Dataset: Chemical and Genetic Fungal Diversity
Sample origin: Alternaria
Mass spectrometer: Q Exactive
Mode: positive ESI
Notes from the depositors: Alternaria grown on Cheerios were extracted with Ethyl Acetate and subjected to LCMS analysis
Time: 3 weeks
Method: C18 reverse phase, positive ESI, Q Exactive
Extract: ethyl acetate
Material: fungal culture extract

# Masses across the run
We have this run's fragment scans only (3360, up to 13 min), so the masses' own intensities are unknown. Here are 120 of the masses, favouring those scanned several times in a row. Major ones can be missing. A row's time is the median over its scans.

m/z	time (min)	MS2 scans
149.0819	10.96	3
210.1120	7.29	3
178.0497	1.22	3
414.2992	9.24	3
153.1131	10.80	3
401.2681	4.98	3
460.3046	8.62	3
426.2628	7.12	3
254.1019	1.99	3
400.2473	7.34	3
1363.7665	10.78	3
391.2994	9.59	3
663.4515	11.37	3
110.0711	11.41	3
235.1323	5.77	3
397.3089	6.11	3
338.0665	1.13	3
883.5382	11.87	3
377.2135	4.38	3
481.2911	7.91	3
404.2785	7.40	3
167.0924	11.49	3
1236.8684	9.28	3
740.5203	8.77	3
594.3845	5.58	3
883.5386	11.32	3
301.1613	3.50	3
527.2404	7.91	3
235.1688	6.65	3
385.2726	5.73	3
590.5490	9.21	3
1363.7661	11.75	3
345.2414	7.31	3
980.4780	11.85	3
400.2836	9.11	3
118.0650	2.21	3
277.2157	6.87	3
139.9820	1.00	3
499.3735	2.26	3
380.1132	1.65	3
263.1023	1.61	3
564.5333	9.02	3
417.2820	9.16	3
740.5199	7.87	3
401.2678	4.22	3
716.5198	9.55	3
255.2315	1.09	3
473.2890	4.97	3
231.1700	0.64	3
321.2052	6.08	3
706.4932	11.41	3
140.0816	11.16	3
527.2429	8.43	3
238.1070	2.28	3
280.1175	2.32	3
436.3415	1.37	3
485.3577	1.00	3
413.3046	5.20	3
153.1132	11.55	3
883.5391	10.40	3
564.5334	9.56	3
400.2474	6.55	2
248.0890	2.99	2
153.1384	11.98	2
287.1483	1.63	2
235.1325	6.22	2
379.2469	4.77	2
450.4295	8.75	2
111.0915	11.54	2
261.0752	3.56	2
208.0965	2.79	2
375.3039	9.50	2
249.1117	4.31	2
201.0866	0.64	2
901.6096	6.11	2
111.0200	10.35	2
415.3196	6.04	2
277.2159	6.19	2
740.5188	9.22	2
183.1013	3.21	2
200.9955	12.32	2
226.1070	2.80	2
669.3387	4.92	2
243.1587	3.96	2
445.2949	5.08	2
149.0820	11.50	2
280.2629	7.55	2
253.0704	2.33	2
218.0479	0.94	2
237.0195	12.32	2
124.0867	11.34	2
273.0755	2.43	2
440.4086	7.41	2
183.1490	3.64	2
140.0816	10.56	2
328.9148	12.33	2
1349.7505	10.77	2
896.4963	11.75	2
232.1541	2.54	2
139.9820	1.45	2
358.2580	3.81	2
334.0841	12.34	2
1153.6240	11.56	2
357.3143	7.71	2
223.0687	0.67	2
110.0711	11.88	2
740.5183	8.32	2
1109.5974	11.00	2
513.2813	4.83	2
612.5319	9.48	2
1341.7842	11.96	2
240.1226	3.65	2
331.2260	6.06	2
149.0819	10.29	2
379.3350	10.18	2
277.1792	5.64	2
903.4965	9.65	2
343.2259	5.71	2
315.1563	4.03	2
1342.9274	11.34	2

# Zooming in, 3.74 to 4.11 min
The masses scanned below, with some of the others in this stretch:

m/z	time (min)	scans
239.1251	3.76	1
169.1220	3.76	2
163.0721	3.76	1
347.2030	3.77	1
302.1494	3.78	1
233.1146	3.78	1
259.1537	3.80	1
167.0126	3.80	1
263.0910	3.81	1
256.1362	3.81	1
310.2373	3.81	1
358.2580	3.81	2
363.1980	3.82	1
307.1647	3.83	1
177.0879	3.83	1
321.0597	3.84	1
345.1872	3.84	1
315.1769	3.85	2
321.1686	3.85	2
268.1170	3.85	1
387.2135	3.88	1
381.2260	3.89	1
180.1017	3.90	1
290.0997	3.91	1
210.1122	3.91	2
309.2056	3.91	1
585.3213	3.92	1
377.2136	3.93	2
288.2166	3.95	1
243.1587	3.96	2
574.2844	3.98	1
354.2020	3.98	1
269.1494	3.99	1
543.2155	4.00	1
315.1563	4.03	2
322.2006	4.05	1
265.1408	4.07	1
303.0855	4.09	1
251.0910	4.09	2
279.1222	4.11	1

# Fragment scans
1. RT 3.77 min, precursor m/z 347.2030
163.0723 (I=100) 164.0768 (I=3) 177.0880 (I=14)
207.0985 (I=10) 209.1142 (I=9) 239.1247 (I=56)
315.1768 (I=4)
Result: Tentatively COCNc1nc(N(COC)COC)nc(N(COC)COC)n1 (C13H26N6O5, [M+H]+). Class: Triazines.
Annotated peaks: 163.0723 = C6H7N6+; 177.0880 = C7H9N6+; 315.1768 = C12H23N6O4+ (loss of CH4O)
Candidates for C13H26N6O5 [M+H]+, with the chance of each: COCNc1nc(N(COC)COC)nc(N(COC)COC)n1, p=69%; something else, p=31%

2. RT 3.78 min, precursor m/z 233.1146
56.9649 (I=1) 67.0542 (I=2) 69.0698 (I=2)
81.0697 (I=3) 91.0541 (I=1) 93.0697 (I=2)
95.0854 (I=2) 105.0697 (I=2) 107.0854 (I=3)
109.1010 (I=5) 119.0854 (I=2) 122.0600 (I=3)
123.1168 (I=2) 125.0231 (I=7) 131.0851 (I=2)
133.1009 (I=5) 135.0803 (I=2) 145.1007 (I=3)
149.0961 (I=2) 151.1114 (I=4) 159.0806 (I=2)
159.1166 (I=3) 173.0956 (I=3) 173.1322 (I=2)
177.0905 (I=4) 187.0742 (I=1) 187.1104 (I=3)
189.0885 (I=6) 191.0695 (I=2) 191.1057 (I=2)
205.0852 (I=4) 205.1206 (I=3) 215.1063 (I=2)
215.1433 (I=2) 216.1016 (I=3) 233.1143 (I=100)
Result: Best ion formula, uncertain: C12H18NaO3+. A better scan would help confirm this.
Annotated peaks: 67.0542 = C5H7+ (loss of C7H11NaO3); 69.0698 = C5H9+ (loss of C7H9NaO3); 81.0697 = C6H9+ (loss of C6H9NaO3); 91.0541 = C7H7+ (loss of C5H11NaO3); 93.0697 = C7H9+ (loss of C5H9NaO3); 95.0854 = C7H11+ (loss of C5H7NaO3); 105.0697 = C8H9+ (loss of C4H9NaO3); 107.0854 = C8H11+ (loss of C4H7NaO3); 109.1010 = C8H13+ (loss of C4H5NaO3); 119.0854 = C9H11+ (loss of C3H7NaO3); 123.1168 = C9H15+ (loss of C3H3NaO3); 125.0231 = C6H5O3+ (loss of C6H13Na); 131.0851 = C10H11+; 133.1009 = C10H13+ (loss of C2H5NaO3); 135.0803 = C9H11O+ (loss of C3H7NaO2); 145.1007 = C11H13+; 149.0961 = C10H13O+ (loss of C2H5NaO2); 151.1114 = C10H15O+ (loss of C2H3NaO2); 159.0806 = C11H11O+; 159.1166 = C12H15+; 173.0956 = C12H13O+; 177.0905 = C11H13O2+; 189.0885 = C10H14NaO2+ (loss of C2H4O); 191.1057 = C12H15O2+; 233.1143 = C12H18NaO3+ precursor

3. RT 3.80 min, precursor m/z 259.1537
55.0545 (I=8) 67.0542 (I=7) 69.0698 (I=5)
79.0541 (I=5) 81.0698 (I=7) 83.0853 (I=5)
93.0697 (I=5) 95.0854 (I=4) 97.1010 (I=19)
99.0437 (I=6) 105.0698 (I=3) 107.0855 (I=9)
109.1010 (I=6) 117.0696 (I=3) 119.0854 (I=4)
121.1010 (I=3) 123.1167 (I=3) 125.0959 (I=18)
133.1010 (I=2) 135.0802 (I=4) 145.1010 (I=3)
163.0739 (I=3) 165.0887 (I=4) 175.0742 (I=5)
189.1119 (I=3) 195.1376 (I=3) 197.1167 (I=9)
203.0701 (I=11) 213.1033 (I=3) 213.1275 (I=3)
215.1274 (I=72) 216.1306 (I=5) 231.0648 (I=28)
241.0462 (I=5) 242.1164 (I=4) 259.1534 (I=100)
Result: Tentatively 1,4,7-trioxacyclohexadecane-8,16-dione, O=C1CCCCCCCC(=O)OCCOCCO1 (C13H22O5, [M+H]+).
Annotated peaks: 55.0545 = C4H7+; 67.0542 = C5H7+ (loss of C8H16O5); 69.0698 = C5H9+ (loss of C8H14O5); 79.0541 = C6H7+ (loss of C7H16O5); 81.0698 = C6H9+ (loss of C7H14O5); 83.0853 = C6H11+ (loss of C7H12O5); 93.0697 = C7H9+ (loss of C6H14O5); 95.0854 = C7H11+ (loss of C6H12O5); 97.1010 = C7H13+ (loss of C6H10O5); 99.0437 = C5H7O2+ (loss of C8H16O3); 107.0855 = C8H11+ (loss of C5H12O5); 109.1010 = C8H13+ (loss of C5H10O5); 119.0854 = C9H11+; 121.1010 = C9H13+ (loss of C4H10O5); 125.0959 = C8H13O+ (loss of C5H10O4); 135.0802 = C9H11O+; 175.0742 = C11H11O2+; 197.1167 = C11H17O3+ (loss of C2H6O2); 215.1274 = C11H19O4+ (loss of C2H4O); 259.1534 = C13H23O5+ precursor
Candidates, with the chance of each: 1,4,7-trioxacyclohexadecane-8,16-dione, O=C1CCCCCCCC(=O)OCCOCCO1 as [M+H]+, p=50%; 9-[2-(2-hydroxyethoxy)ethoxy]-9-oxononanoic acid, O=C(O)CCCCCCCC(=O)OCCOCCO as [M+H-H2O]+, p=5%; bis(2-hydroxyethyl) nonanedioate, O=C(CCCCCCCC(=O)OCCO)OCCO as [M+H-H2O]+, p=4%; something else, p=41%

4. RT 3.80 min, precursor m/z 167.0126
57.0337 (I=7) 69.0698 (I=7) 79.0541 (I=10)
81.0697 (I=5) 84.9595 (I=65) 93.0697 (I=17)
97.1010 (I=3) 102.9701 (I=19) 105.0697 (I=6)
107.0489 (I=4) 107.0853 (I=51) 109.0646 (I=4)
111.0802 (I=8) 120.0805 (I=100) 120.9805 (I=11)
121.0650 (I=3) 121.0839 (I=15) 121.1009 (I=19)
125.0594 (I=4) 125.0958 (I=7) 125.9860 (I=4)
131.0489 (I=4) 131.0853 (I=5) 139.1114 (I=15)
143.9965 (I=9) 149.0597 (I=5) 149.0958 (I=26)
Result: Reads as inorganic or metal-containing ion. A better scan would help confirm this.

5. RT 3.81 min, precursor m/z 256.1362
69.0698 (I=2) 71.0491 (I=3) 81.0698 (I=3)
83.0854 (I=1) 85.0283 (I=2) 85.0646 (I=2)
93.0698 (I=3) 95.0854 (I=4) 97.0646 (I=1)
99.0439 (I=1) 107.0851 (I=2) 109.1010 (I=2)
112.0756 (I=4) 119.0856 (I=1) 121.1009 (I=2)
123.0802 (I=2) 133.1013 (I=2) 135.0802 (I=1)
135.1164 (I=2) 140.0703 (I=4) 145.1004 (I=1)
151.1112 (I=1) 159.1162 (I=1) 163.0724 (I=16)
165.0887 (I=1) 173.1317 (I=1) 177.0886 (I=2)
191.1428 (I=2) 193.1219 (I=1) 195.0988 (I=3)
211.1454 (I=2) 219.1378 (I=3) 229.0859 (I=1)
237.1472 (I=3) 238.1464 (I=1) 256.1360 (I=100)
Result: By mass alone: 151.1112 C10H15O+, 140.0703 C7H10NO2+, 135.1164 C10H15+, 135.0802 C9H11O+, 133.1013 C10H13+, 123.0802 C8H11O+, 121.1009 C9H13+, 119.0856 C9H11+, 112.0756 C6H10NO+, 109.1010 C8H13+, 107.0851 C8H11+, 99.0439 C5H7O2+, 97.0646 C6H9O+, 95.0854 C7H11+, 93.0698 C7H9+, 85.0646 C5H9O+, 85.0283 C4H5O2+, 83.0854 C6H11+, 81.0698 C6H9+, 71.0491 C4H7O+, 69.0698 C5H9+.

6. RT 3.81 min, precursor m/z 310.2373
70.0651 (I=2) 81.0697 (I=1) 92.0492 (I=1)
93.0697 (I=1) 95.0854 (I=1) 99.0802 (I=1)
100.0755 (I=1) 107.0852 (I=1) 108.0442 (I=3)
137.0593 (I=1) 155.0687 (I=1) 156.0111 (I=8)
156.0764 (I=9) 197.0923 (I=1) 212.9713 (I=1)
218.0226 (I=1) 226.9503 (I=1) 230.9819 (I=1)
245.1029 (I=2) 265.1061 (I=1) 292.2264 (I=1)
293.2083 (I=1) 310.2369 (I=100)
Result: The ion is C18H32NO3+. A better scan would help confirm this.

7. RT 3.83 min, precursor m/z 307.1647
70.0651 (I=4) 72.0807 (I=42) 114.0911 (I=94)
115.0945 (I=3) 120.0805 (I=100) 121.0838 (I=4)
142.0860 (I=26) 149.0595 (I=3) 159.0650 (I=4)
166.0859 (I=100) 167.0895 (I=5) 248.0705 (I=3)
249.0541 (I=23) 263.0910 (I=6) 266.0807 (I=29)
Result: [M+H]+ of C16H22N2O4; a weak lead is Acetyl-valyl-phenylalanine, CC(=O)NC(C(=O)NC(Cc1ccccc1)C(=O)O)C(C)C or something close to it. Class: Carboxylic acids and derivatives.
Annotated peaks: 70.0651 = C4H8N+; 72.0807 = C4H10N+; 114.0911 = C6H12NO+ (loss of C10H11NO3); 120.0805 = C8H10N+ (loss of C8H13NO4); 142.0860 = C7H12NO2+ (loss of C9H11NO2); 159.0650 = C7H11O4+ (loss of C9H12N2); 166.0859 = C9H12NO2+ (loss of C7H11NO2)

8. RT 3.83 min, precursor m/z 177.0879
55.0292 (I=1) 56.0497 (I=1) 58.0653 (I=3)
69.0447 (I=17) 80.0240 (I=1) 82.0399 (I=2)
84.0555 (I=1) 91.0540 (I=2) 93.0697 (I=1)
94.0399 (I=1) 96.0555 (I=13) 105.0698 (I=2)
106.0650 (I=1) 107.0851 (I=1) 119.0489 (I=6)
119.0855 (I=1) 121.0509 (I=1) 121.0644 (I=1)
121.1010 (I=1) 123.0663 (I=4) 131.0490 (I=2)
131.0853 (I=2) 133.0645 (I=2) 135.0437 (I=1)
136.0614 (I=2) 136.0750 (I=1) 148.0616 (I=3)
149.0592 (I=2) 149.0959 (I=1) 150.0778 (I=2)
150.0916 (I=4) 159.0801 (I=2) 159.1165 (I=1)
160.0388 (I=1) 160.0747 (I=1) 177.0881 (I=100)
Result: Best ion formula, uncertain: C7H9N6+.
Annotated peaks: 55.0292 = C2H3N2+ (loss of C5H6N4); 56.0497 = C3H6N+ (loss of C4H3N5); 69.0447 = C3H5N2+ (loss of C4H4N4); 80.0240 = C3H2N3+ (loss of C4H7N3); 82.0399 = C3H4N3+ (loss of C4H5N3); 84.0555 = C3H6N3+ (loss of C4H3N3); 94.0399 = C4H4N3+ (loss of C3H5N3); 96.0555 = C4H6N3+ (loss of C3H3N3); 123.0663 = C5H7N4+ (loss of C2H2N2); 136.0614 = C5H6N5+ (loss of C2H3N); 148.0616 = C6H6N5+ (loss of CH3N); 150.0778 = C6H8N5+ (loss of HCN); 177.0881 = C7H9N6+ precursor

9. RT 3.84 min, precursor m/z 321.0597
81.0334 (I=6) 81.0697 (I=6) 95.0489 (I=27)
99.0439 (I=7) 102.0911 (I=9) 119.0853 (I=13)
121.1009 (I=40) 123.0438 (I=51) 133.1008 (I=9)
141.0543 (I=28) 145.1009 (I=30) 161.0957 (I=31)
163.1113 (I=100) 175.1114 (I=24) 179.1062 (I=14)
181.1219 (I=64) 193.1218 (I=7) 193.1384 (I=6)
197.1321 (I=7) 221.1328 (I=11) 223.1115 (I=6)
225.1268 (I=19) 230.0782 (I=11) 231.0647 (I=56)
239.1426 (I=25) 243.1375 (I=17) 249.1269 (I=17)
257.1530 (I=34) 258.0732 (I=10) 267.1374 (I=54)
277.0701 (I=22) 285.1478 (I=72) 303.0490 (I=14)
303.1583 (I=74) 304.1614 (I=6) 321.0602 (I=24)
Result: The ion is C15H13O8+. A better scan would help confirm this. Much of the strong signal is not assigned to this ion.

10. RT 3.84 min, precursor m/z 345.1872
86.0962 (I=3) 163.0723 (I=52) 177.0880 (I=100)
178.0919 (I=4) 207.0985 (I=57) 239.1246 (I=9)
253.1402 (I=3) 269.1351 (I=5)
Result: Best ion formula, uncertain: C15H30NaO7+. Another ion of the same compound would help confirm this.
Annotated peaks: 239.1246 = C11H20NaO4+ (loss of C4H10O3); 269.1351 = C12H22NaO5+ (loss of C3H8O2)

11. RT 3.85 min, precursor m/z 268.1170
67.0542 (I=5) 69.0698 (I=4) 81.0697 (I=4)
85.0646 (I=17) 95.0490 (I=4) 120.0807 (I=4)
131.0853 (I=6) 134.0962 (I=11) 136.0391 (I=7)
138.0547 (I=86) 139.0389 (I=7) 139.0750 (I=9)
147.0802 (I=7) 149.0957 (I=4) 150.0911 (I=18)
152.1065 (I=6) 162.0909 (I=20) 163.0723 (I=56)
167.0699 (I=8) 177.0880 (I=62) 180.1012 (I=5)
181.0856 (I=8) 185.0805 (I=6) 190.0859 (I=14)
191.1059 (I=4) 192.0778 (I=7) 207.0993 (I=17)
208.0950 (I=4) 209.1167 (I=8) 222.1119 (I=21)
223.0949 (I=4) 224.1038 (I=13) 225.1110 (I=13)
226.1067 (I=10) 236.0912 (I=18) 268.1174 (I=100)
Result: C13H18NO5+; most likely C13H17NO5 as [M+H]+. No structure assigned. A better scan would help confirm this.
Annotated peaks: 67.0542 = C5H7+; 69.0698 = C5H9+ (loss of C8H9NO5); 81.0697 = C6H9+ (loss of C7H9NO5); 85.0646 = C5H9O+ (loss of C8H9NO4); 95.0490 = C6H7O+ (loss of C7H11NO4); 120.0807 = C8H10N+ (loss of C5H8O5); 131.0853 = C10H11+ (loss of C3H7NO5); 134.0962 = C9H12N+ (loss of C4H6O5); 136.0391 = C7H6NO2+ (loss of C6H12O3); 138.0547 = C7H8NO2+ (loss of C6H10O3); 139.0389 = C7H7O3+ (loss of C6H11NO2); 139.0750 = C8H11O2+ (loss of C5H7NO3); 147.0802 = C10H11O+ (loss of C3H7NO4); 149.0957 = C10H13O+ (loss of C3H5NO4); 150.0911 = C9H12NO+ (loss of C4H6O4); 152.1065 = C9H14NO+ (loss of C4H4O4); 162.0909 = C10H12NO+ (loss of C3H6O4); 167.0699 = C9H11O3+ (loss of C4H7NO2); 180.1012 = C10H14NO2+ (loss of C3H4O3); 181.0856 = C10H13O3+ (loss of C3H5NO2); 185.0805 = C9H13O4+ (loss of C4H5NO); 190.0859 = C11H12NO2+ (loss of C2H6O3); 191.1059 = C12H15O2+ (loss of CH3NO3); 209.1167 = C12H17O3+ (loss of CHNO2); 222.1119 = C12H16NO3+ (loss of CH2O2); 224.1038 = C12H16O4+•; 225.1110 = C12H17O4+ (loss of HNCO); 226.1067 = C11H16NO4+ (loss of C2H2O); 236.0912 = C12H14NO4+ (loss of CH4O); 268.1174 = C13H18NO5+ precursor
Candidates for C13H17NO5 [M+H]+, with the chance of each: CC(=O)OCc1ccc(C=O)n1CCCCC(=O)O (in silico), p=8%; CC(=O)OCC(=O)c1cccn1CC(C)OC(C)=O, p=3%; something else, p=89%

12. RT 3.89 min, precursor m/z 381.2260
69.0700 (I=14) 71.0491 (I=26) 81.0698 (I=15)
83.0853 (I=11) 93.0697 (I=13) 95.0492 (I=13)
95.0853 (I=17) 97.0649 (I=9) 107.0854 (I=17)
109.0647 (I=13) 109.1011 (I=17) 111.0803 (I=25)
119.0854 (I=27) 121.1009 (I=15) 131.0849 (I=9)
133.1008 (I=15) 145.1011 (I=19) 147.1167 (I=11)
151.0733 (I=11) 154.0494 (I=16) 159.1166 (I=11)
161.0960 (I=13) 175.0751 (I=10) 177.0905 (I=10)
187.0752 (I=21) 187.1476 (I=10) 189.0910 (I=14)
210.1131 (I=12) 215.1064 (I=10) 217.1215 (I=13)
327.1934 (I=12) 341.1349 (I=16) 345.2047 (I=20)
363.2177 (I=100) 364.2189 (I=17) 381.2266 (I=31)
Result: C21H33O6+; most likely C21H32O6 as [M+H]+. No structure assigned.
Annotated peaks: 69.0700 = C5H9+; 71.0491 = C4H7O+; 81.0698 = C6H9+; 83.0853 = C6H11+; 93.0697 = C7H9+; 95.0492 = C6H7O+; 95.0853 = C7H11+; 97.0649 = C6H9O+; 107.0854 = C8H11+; 109.0647 = C7H9O+; 109.1011 = C8H13+; 111.0803 = C7H11O+; 119.0854 = C9H11+; 121.1009 = C9H13+; 131.0849 = C10H11+; 133.1008 = C10H13+; 145.1011 = C11H13+; 147.1167 = C11H15+; 159.1166 = C12H15+; 161.0960 = C11H13O+; 175.0751 = C11H11O2+; 177.0905 = C11H13O2+; 187.0752 = C12H11O2+; 187.1476 = C14H19+ (loss of C7H14O6); 189.0910 = C12H13O2+ (loss of C9H20O4); 217.1215 = C14H17O2+ (loss of C7H16O4); 345.2047 = C21H29O4+ (loss of 2 H2O); 381.2266 = C21H33O6+ precursor

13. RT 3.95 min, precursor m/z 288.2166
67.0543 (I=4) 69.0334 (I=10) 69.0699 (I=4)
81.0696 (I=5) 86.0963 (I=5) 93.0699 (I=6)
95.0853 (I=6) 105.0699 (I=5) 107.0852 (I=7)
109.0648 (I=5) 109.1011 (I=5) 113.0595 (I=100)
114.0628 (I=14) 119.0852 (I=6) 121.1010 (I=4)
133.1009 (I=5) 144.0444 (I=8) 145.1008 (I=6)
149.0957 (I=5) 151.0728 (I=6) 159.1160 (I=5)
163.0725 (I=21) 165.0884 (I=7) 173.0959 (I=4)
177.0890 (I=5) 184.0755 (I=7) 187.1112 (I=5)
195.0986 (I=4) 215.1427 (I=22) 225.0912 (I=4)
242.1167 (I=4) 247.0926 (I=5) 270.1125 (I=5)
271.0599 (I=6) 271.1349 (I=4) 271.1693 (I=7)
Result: C15H30NO4+; most likely C15H26O4 as [M+NH4]+. No structure assigned.
Annotated peaks: 67.0543 = C5H7+; 69.0334 = C4H5O+; 81.0696 = C6H9+; 93.0699 = C7H9+; 95.0853 = C7H11+ (loss of C8H19NO4); 105.0699 = C8H9+; 107.0852 = C8H11+; 109.0648 = C7H9O+; 109.1011 = C8H13+ (loss of C7H17NO4); 113.0595 = C6H9O2+ (loss of C9H21NO2); 119.0852 = C9H11+; 121.1010 = C9H13+; 133.1009 = C10H13+; 145.1008 = C11H13+; 149.0957 = C10H13O+; 159.1160 = C12H15+

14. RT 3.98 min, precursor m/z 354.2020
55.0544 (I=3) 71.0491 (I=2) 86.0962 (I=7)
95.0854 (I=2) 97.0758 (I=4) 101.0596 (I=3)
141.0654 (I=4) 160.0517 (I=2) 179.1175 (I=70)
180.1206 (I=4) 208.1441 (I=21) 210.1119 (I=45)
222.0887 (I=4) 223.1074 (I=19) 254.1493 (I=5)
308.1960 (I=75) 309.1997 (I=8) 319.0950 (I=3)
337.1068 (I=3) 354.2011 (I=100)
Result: C17H28N3O5+ fits the precursor's mass; [M+H]+ of C17H27N3O5. Structure not assigned.
Annotated peaks: 86.0962 = C5H12N+; 97.0758 = C5H9N2+; 141.0654 = C6H9N2O2+; 179.1175 = C10H15N2O+ (loss of C7H13NO4); 208.1441 = C11H18N3O+ (loss of C6H10O4); 210.1119 = C11H16NO3+ (loss of C6H12N2O2); 223.1074 = C11H15N2O3+ (loss of C6H13NO2); 254.1493 = C12H20N3O3+ (loss of C5H8O2); 308.1960 = C16H26N3O3+ (loss of CH2O2); 354.2011 = C17H28N3O5+ precursor

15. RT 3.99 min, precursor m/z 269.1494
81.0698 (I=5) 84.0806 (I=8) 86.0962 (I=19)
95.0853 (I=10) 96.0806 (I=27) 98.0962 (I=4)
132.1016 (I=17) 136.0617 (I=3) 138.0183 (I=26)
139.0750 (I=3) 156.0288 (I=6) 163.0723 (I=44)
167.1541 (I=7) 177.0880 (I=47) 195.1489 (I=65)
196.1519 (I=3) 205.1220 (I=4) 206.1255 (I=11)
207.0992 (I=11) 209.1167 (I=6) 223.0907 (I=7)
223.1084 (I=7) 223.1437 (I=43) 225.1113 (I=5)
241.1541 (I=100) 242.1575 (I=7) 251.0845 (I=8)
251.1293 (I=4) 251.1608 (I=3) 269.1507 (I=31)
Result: C13H21N2O4+; most likely C13H20N2O4 as [M+H]+. No structure assigned.
Annotated peaks: 81.0698 = C6H9+ (loss of C7H12N2O4); 84.0806 = C5H10N+ (loss of C8H11NO4); 86.0962 = C5H12N+ (loss of C8H9NO4); 95.0853 = C7H11+ (loss of C6H10N2O4); 96.0806 = C6H10N+ (loss of C7H11NO4); 98.0962 = C6H12N+ (loss of C7H9NO4); 132.1016 = C6H14NO2+ (loss of C7H7NO2); 138.0183 = C6H4NO3+ (loss of C7H17NO); 156.0288 = C6H6NO4+ (loss of C7H15N); 167.1541 = C10H19N2+ (loss of C3H2O4); 195.1489 = C11H19N2O+ (loss of C2H2O3); 209.1167 = C12H17O3+ (loss of CH4N2O); 223.1437 = C12H19N2O2+ (loss of CH2O2); 225.1113 = C12H17O4+ (loss of CH4N2); 241.1541 = C12H21N2O3+ (loss of CO); 269.1507 = C13H21N2O4+ precursor
Candidates for C13H20N2O4 [M+H]+, with the chance of each: Gramipiperazine B, CCC(C)C1NC(=O)C2CCCC(C(=O)O)N2C1=O, p=25%; CC(C)CC1NC(=O)C2CCCC(C(=O)O)N2C1=O (in silico), p=3%; something else, p=72%

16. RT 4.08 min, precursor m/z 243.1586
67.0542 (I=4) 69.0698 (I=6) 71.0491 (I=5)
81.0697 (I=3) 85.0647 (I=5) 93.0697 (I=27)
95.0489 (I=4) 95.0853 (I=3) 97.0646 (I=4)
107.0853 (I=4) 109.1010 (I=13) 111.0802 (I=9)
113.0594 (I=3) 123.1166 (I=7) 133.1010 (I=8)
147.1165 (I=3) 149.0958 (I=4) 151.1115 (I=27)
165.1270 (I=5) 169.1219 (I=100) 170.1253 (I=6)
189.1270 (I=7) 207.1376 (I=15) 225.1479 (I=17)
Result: C13H23O4+; most likely C13H22O4 as [M+H]+. No structure assigned.
Annotated peaks: 69.0698 = C5H9+ (loss of C8H14O4); 71.0491 = C4H7O+ (loss of C9H16O3); 85.0647 = C5H9O+ (loss of C8H14O3); 93.0697 = C7H9+ (loss of C6H14O4); 109.1010 = C8H13+ (loss of C5H10O4); 111.0802 = C7H11O+ (loss of C6H12O3); 123.1166 = C9H15+ (loss of C4H8O4); 133.1010 = C10H13+; 151.1115 = C10H15O+ (loss of C3H8O3); 165.1270 = C11H17O+ (loss of C2H6O3); 169.1219 = C10H17O2+ (loss of C3H6O2); 189.1270 = C13H17O+ (loss of 3 H2O); 207.1376 = C13H19O2+ (loss of 2 H2O); 225.1479 = C13H21O3+ (loss of H2O)

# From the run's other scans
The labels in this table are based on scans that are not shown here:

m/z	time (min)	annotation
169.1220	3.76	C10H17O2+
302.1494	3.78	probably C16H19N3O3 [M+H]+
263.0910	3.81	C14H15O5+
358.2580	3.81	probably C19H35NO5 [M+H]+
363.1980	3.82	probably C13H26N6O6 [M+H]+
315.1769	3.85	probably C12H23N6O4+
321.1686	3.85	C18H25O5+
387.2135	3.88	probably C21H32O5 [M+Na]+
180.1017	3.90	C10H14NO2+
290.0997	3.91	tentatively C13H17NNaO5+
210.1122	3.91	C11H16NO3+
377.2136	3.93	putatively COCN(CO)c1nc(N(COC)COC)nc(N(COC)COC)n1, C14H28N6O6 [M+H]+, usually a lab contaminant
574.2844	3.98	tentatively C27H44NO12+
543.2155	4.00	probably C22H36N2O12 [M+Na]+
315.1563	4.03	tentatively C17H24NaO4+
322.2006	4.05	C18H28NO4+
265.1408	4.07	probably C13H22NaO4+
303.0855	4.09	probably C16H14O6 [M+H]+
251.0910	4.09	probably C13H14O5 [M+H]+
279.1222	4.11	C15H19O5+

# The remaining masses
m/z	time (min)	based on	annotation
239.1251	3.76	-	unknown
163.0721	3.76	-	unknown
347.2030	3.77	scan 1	tentatively COCNc1nc(N(COC)COC)nc(N(COC)COC)n1, C13H26N6O5 [M+H]+, usually a lab contaminant
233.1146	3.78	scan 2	tentatively C12H18NaO3+
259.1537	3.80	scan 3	tentatively 1,4,7-trioxacyclohexadecane-8,16-dione, C13H22O5 [M+H]+, usually a lab contaminant
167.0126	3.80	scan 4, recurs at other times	probably an inorganic or metal-containing ion (perhaps background, or a peak's tail)
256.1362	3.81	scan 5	unknown
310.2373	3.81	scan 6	probably C18H32NO3+
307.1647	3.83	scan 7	tentatively Acetyl-valyl-phenylalanine or an isomer, C16H22N2O4 [M+H]+
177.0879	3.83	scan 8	tentatively C7H9N6+
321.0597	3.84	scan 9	probably C15H13O8+ (the spectrum may be mixed)
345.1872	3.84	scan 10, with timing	tentatively C15H30NaO7+, though it may just be [M+H-H2O]+ of the molecule that gives 363.1980 (C13H26N6O6)
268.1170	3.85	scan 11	probably C13H17NO5 [M+H]+
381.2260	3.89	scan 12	probably C21H32O6 [M+H]+
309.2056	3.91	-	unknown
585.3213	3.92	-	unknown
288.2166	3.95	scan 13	probably C15H26O4 [M+NH4]+
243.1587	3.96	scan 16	probably C13H22O4 [M+H]+
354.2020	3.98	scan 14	probably C17H27N3O5 [M+H]+
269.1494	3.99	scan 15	probably C13H20N2O4 [M+H]+